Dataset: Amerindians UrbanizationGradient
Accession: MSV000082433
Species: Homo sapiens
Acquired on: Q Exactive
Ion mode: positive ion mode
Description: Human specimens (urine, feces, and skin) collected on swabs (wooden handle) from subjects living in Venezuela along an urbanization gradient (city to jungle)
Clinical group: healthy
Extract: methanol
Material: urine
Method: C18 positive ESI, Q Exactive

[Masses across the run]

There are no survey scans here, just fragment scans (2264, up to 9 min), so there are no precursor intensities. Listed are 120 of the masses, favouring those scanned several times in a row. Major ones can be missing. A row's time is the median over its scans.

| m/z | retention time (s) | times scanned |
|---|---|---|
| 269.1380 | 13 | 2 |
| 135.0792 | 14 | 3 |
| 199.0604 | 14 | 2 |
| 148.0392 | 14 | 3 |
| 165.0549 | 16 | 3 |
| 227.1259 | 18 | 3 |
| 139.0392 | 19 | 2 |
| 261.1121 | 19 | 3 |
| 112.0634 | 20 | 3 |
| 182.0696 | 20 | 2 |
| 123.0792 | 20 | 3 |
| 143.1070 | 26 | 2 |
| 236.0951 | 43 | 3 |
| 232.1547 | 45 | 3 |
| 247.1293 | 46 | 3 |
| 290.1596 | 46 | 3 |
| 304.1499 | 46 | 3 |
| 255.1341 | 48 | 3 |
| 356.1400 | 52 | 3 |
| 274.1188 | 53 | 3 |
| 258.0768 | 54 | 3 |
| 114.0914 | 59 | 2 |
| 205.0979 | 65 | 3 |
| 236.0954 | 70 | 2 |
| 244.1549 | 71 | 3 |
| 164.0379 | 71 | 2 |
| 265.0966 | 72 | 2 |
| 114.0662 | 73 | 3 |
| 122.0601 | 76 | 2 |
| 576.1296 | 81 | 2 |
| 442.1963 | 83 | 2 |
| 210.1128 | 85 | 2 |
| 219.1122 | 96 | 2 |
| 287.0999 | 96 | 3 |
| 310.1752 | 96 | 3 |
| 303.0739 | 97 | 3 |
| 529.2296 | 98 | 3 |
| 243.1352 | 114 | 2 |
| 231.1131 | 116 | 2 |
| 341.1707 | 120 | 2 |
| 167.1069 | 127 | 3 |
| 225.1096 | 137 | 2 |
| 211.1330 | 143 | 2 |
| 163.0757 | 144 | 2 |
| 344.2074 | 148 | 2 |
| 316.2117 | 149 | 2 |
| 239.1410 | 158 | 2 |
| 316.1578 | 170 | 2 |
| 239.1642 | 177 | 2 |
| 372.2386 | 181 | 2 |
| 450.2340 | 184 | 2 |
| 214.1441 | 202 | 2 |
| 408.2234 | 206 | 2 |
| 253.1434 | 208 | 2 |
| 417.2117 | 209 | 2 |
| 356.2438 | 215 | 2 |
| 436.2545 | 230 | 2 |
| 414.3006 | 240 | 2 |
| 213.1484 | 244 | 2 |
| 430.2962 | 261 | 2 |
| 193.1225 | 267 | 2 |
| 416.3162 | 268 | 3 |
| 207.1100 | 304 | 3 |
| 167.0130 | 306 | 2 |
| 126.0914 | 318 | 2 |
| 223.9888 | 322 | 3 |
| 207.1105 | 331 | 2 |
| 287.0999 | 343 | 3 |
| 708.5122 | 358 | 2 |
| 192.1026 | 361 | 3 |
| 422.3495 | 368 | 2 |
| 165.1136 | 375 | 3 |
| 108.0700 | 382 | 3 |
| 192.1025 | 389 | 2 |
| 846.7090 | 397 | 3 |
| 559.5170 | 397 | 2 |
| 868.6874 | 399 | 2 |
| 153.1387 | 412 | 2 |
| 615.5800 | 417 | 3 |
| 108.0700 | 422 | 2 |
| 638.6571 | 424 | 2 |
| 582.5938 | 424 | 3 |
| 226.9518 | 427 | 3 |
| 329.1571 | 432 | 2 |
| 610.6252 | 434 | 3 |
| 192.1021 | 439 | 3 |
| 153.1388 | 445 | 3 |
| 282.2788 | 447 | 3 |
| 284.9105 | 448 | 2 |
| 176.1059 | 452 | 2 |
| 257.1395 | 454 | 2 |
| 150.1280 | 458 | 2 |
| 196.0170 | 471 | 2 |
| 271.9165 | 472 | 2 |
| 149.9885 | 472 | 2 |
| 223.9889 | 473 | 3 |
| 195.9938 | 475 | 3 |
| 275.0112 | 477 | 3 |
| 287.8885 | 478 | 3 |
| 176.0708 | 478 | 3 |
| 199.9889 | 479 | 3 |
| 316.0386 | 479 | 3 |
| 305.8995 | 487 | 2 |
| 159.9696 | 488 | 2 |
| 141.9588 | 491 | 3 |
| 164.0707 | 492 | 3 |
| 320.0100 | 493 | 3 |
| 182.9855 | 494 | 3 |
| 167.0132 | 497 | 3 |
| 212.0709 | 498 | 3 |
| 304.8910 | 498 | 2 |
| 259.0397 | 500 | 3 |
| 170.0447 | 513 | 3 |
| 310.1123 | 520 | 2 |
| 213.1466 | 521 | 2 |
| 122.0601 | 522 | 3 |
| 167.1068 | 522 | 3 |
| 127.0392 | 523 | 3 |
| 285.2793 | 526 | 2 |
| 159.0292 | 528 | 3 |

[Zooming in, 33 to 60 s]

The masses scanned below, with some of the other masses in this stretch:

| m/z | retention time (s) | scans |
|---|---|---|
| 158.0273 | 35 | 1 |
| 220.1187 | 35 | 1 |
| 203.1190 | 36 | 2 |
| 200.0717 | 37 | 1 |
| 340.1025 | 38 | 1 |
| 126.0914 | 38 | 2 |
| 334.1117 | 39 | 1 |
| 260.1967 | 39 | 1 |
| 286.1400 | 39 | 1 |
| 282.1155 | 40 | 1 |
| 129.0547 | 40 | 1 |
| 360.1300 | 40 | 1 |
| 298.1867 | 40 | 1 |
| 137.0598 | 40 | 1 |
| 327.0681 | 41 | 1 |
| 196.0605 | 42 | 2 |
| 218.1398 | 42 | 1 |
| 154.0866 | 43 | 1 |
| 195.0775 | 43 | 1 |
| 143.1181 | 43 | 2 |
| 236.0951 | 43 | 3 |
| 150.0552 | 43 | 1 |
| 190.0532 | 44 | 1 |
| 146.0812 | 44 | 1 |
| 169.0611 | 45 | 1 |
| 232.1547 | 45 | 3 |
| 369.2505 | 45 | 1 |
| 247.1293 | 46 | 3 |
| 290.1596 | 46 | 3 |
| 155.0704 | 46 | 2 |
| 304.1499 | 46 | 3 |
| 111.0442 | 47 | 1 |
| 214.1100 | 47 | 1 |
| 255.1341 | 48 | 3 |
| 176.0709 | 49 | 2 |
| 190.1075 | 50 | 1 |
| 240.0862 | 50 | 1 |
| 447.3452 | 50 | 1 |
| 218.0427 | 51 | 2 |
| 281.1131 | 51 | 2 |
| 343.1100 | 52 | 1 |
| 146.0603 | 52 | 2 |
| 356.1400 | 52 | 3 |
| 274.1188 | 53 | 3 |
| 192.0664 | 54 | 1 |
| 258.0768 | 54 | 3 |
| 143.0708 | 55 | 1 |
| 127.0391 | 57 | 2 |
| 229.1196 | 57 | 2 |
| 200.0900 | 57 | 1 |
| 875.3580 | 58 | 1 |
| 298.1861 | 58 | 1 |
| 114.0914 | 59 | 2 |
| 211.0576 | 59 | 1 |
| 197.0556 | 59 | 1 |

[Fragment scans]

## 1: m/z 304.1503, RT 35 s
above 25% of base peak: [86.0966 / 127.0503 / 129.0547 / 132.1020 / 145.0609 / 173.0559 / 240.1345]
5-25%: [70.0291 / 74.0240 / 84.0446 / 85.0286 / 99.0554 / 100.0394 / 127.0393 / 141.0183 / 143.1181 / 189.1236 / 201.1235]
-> C12H22N3O6+; most likely C12H21N3O6 as [M+H]+. No structure assigned. This scan alone may not settle the call. Confidence 0.84.
Structure candidates for C12H21N3O6 [M+H]+, most likely first:
- Asp-Gly-Leu, CC(C)CC(NC(=O)CNC(=O)C(N)CC(=O)O)C(=O)O: 13%
- Asp-Gly-Ile, CCC(C)C(NC(=O)CNC(=O)C(N)CC(=O)O)C(=O)O: 7%
- other: 80%

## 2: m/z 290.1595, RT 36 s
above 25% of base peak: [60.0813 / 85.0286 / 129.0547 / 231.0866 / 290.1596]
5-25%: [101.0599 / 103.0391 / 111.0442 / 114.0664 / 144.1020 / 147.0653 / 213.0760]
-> A weak lead: CAR 6:1;O2, C13H23NO6, [M+H]+. Confidence 0.75.

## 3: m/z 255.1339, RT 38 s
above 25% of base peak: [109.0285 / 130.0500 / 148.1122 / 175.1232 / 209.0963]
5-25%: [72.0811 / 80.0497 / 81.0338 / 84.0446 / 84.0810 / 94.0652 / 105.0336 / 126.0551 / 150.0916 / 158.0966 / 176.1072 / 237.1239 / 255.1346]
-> C12H19N2O4+; most likely C12H18N2O4 as [M+H]+. No structure assigned. Confidence 0.94.
Structure candidates for C12H18N2O4 [M+H]+, most likely first:
- pyrraline, NC(CCCCn1c(C=O)ccc1CO)C(=O)O: 20%
- CCC=CC=CC(=O)NC(CCC(N)=O)C(=O)O (in silico): 3%
- other: 77%

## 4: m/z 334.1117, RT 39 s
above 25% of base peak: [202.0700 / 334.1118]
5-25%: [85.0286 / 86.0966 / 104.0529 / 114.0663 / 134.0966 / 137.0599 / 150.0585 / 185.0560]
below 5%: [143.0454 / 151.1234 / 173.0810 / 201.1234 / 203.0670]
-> Tentative composition C12H17N5NaO5+. This scan alone may not settle the call. Confidence 0.75.
Structure candidates for C12H17N5O5 [M+Na]+, most likely first:
- N2,N2-Dimethylguanosine, CN(C)c1nc2c(ncn2C2OC(CO)C(O)C2O)c(=O)[nH]1: 17%
- other: 83%

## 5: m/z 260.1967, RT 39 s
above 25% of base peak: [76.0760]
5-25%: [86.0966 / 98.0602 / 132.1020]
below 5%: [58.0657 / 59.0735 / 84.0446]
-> Fragment formulas: 86.0966 C5H12N+, 76.0760 C3H10NO+. Tentative composition C12H26N3O3+. Confidence 0.51.

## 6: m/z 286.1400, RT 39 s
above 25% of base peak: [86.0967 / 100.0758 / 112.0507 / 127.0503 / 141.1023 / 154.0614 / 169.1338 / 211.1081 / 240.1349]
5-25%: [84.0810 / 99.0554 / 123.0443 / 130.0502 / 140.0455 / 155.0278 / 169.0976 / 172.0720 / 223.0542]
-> C12H20N3O5+; most likely C12H19N3O5 as [M+H]+. No structure assigned. Confidence 0.77.

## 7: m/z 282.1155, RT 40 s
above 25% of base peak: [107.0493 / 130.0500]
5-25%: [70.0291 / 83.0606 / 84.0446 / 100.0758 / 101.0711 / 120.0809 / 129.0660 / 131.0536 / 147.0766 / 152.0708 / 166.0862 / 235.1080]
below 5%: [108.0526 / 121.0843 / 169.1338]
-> Ranked ion formulas (unconfirmed): C14H20NO3S+, score 0.38. Small ions: 130.0500 C5H8NO3+, 120.0809 C8H10N+, 84.0446 C4H6NO+, 83.0606 C4H7N2+, 70.0291 C3H4NO+. Possible markers: 120.0809 (phenylalanine immonium), 84.0446 (glutamate or glutamine fragment).

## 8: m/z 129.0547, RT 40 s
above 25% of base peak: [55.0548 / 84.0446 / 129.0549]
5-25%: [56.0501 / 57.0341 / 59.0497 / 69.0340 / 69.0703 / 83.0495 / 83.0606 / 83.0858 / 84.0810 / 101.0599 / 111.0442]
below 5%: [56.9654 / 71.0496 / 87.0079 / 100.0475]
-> Neutral losses: CO to 101.0599, CH2O2 to 83.0495, C2H4O2 to 69.0340, C2H2O3 to 55.0548. Small ions: 84.0446 C4H6NO+, 83.0606 C4H7N2+, 59.0497 C3H7O+, 57.0341 C3H5O+, 55.0548 C4H7+. Possible markers: 84.0446 (glutamate or glutamine fragment).

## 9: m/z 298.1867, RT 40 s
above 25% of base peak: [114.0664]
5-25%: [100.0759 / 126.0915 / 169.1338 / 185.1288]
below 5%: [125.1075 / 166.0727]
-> Not annotated.

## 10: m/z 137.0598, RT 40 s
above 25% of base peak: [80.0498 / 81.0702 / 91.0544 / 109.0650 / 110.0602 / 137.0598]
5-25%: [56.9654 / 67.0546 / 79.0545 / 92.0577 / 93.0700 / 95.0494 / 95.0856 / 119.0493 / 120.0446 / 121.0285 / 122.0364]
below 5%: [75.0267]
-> Assigned product ions: 91.0544 C7H7+, 81.0702 C6H9+. C8H9O2+; most likely C8H8O2 as [M+H]+. No structure assigned. Confidence 0.79.
Structure candidates for C8H8O2 [M+H]+, most likely first:
- 4-ethylcyclohexa-3,5-diene-1,2-dione, CCC1=CC(=O)C(=O)C=C1: 5%
- 3-ethylcyclohexa-3,5-diene-1,2-dione, CCC1=CC=CC(=O)C1=O: 5%
- 2,6-Dimethylbenzoquinone, CC1=CC(=O)C=C(C)C1=O: 4%
- other: 86%

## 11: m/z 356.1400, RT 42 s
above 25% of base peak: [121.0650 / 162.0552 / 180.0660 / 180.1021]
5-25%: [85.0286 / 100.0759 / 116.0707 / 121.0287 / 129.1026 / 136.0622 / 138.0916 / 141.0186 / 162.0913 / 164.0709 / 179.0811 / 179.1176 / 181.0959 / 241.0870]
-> Small ions: 116.0707 C5H10NO2+, 85.0286 C4H5O2+.

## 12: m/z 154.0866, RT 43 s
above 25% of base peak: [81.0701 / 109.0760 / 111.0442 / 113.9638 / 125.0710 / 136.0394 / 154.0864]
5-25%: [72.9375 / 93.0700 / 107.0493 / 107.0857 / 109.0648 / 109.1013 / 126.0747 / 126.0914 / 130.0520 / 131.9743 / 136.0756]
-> Peaks explained: 111.0442 C6H7O2+, 109.0648 C7H9O+, 93.0700 C7H9+, 81.0701 C6H9+. The ion is C8H12NO2+. Much of the strong signal is not assigned to this ion.

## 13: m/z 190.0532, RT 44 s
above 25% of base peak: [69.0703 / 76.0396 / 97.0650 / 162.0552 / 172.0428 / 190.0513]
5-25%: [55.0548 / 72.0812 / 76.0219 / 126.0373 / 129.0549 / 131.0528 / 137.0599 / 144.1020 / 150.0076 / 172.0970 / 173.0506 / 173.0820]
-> Peaks explained: 172.0428 C7H10NO2S+, 126.0373 C6H8NS+, 97.0650 C6H9O+, 76.0396 C2H6NO2+, 76.0219 C2H6NS+, 69.0703 C5H9+. Tentative composition C7H12NO3S+. Confidence 0.67.

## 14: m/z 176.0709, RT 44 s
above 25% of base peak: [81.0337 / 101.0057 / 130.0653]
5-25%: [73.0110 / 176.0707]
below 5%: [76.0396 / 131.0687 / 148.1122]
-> Assigned product ions: 130.0653 C9H8N+, 81.0337 C5H5O+. C10H10NO2+; most likely C10H9NO2 as [M+H]+. No structure assigned. Confidence 0.99.
Structure candidates for C10H9NO2 [M+H]+, most likely first:
- Indole-3-acetic acid, O=C(O)Cc1c[nH]c2ccccc12: 38%
- 1H-indol-3-ylmethyl formate, O=COCc1c[nH]c2ccccc12: 4%
- other: 58%

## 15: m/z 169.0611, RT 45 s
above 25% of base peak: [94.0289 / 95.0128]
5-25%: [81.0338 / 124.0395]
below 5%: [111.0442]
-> C7H9N2O3+; most likely C7H8N2O3 as [M+H]+. No structure assigned. Confidence 0.88.

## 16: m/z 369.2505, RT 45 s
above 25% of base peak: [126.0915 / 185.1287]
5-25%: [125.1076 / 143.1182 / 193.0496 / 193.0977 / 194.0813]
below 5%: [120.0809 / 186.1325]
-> The ion is C18H33N4O4+. Confidence 0.95.

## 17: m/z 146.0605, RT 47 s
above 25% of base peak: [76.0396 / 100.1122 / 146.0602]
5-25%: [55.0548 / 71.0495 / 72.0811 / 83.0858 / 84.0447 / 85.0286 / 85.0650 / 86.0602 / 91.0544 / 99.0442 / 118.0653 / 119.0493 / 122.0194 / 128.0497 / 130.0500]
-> Assigned ions: 128.0497 C9H6N+, 119.0493 C8H7O+, 118.0653 C8H8N+, 91.0544 C7H7+. Tentative composition C9H8NO+.

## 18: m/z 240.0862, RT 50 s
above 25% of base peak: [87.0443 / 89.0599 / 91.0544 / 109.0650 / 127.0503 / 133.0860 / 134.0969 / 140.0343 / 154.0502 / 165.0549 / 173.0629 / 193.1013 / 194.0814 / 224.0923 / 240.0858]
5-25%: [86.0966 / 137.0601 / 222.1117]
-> Tentative composition C11H14NO5+. Confidence 0.70.

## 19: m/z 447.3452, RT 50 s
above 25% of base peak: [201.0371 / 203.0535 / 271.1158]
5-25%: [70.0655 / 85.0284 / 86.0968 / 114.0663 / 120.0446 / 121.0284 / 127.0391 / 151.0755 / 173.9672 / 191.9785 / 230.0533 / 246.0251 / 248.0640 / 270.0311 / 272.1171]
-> Tentative composition C28H47O4+. This scan alone may not settle the call. Much of the strong signal is not assigned to this ion.

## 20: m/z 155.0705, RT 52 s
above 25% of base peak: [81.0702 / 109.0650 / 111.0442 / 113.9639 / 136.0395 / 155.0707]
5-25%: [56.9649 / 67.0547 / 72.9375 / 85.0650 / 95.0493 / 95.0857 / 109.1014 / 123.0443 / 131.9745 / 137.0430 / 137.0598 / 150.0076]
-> Neutral losses: H2O to 137.0598, CH2O2 to 109.0650, C2H4O2 to 95.0493, C2H2O3 to 81.0702. Small ions: 95.0857 C7H11+, 81.0702 C6H9+, 67.0547 C5H7+.

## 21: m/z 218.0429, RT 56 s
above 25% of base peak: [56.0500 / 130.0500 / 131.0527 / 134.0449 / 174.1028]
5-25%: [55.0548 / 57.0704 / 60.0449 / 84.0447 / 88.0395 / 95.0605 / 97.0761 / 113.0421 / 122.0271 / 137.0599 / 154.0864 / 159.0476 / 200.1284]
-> Small ions: 130.0500 C5H8NO3+, 88.0395 C3H6NO2+, 60.0449 C2H6NO+, 56.0500 C3H6N+, 55.0548 C4H7+.

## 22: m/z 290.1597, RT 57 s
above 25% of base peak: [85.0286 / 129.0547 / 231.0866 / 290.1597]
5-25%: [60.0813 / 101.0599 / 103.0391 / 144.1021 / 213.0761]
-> A weak lead: CAR 6:1;O2, C13H23NO6, [M+H]+. Confidence 0.76.

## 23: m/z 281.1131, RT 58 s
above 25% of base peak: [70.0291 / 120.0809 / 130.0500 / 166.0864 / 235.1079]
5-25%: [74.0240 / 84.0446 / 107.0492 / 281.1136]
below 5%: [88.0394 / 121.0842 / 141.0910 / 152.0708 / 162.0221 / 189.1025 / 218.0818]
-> Assigned product ions: 166.0864 C9H12NO2+, 120.0809 C8H10N+. [M+H]+ of C13H16N2O5; best candidate, uncertain: beta-aspartyl-phenylalanine, NC(CC(=O)NC(Cc1ccccc1)C(=O)O)C(=O)O. Confidence 0.60.
Structure candidates for C13H16N2O5 [M+H]+, most likely first:
- beta-aspartyl-phenylalanine, NC(CC(=O)NC(Cc1ccccc1)C(=O)O)C(=O)O: 60%
- Asp-Phe, NC(CC(=O)O)C(=O)NC(Cc1ccccc1)C(=O)O: 5%
- other: 35%

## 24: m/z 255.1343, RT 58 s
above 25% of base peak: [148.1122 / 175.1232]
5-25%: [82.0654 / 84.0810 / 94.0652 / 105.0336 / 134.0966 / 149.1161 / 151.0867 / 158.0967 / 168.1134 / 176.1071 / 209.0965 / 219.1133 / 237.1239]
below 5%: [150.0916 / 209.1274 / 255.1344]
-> [M+H]+ of C12H18N2O4; best candidate, uncertain: pyrraline, NC(CCCCn1c(C=O)ccc1CO)C(=O)O. Confidence 0.68.
Structure candidates for C12H18N2O4 [M+H]+, most likely first:
- pyrraline, NC(CCCCn1c(C=O)ccc1CO)C(=O)O: 68%
- NC(CCCCc1cc(CO)[nH]c1C=O)C(=O)O: 4%
- other: 28%

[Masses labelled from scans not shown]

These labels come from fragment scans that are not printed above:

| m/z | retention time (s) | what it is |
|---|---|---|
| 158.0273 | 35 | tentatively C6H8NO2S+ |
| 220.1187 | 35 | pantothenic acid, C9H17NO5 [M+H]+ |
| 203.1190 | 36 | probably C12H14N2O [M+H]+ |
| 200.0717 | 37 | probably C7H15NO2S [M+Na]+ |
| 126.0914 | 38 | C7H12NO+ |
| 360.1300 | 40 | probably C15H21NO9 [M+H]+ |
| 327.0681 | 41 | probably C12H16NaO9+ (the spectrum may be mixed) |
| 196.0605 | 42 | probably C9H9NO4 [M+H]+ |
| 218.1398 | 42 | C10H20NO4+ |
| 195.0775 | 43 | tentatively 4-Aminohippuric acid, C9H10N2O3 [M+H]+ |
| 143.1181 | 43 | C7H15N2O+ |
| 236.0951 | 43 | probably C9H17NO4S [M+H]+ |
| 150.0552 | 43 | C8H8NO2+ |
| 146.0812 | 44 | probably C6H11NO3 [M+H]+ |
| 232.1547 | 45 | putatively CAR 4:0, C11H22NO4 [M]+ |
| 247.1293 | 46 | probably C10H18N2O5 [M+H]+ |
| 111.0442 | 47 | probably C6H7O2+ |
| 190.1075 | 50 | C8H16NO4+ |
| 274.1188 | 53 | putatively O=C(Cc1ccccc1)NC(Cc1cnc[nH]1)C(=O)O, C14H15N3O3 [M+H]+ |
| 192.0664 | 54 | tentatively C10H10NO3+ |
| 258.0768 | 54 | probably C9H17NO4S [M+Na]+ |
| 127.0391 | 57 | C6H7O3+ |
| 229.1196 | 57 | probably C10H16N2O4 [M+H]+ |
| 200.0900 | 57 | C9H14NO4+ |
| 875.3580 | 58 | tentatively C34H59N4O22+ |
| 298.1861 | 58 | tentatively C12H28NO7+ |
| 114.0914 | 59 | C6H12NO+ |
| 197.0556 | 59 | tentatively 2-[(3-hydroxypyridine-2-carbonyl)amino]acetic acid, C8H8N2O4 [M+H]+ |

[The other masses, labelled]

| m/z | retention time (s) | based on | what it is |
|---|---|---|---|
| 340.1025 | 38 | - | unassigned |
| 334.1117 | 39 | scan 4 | tentatively C12H17N5NaO5+ |
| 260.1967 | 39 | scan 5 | tentatively C12H26N3O3+ |
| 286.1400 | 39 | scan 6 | probably C12H19N3O5 [M+H]+ |
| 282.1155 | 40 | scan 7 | unassigned |
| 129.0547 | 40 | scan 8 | unassigned |
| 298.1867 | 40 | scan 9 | unassigned |
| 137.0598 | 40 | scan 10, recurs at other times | probably C8H8O2 [M+H]+ (perhaps background, or a peak's tail) |
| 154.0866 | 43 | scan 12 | probably C8H12NO2+ (the spectrum may be mixed) |
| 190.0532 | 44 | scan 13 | tentatively C7H12NO3S+ |
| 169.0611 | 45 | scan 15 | probably C7H8N2O3 [M+H]+ |
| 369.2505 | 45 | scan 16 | C18H33N4O4+ |
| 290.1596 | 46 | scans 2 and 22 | tentatively CAR 6:1;O2, C13H23NO6 [M+H]+ |
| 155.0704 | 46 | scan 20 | unassigned |
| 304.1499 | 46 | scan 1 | probably C12H21N3O6 [M+H]+ |
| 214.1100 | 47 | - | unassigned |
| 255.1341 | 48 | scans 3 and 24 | tentatively pyrraline, C12H18N2O4 [M+H]+ |
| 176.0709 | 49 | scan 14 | probably C10H9NO2 [M+H]+ |
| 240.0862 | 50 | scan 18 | tentatively C11H14NO5+ |
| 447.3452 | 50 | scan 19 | tentatively C28H47O4+ (the spectrum may be mixed) |
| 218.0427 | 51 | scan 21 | unassigned |
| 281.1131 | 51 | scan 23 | tentatively beta-aspartyl-phenylalanine, C13H16N2O5 [M+H]+ |
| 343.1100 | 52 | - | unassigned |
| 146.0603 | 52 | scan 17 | tentatively C9H8NO+ |
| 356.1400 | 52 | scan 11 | unassigned |
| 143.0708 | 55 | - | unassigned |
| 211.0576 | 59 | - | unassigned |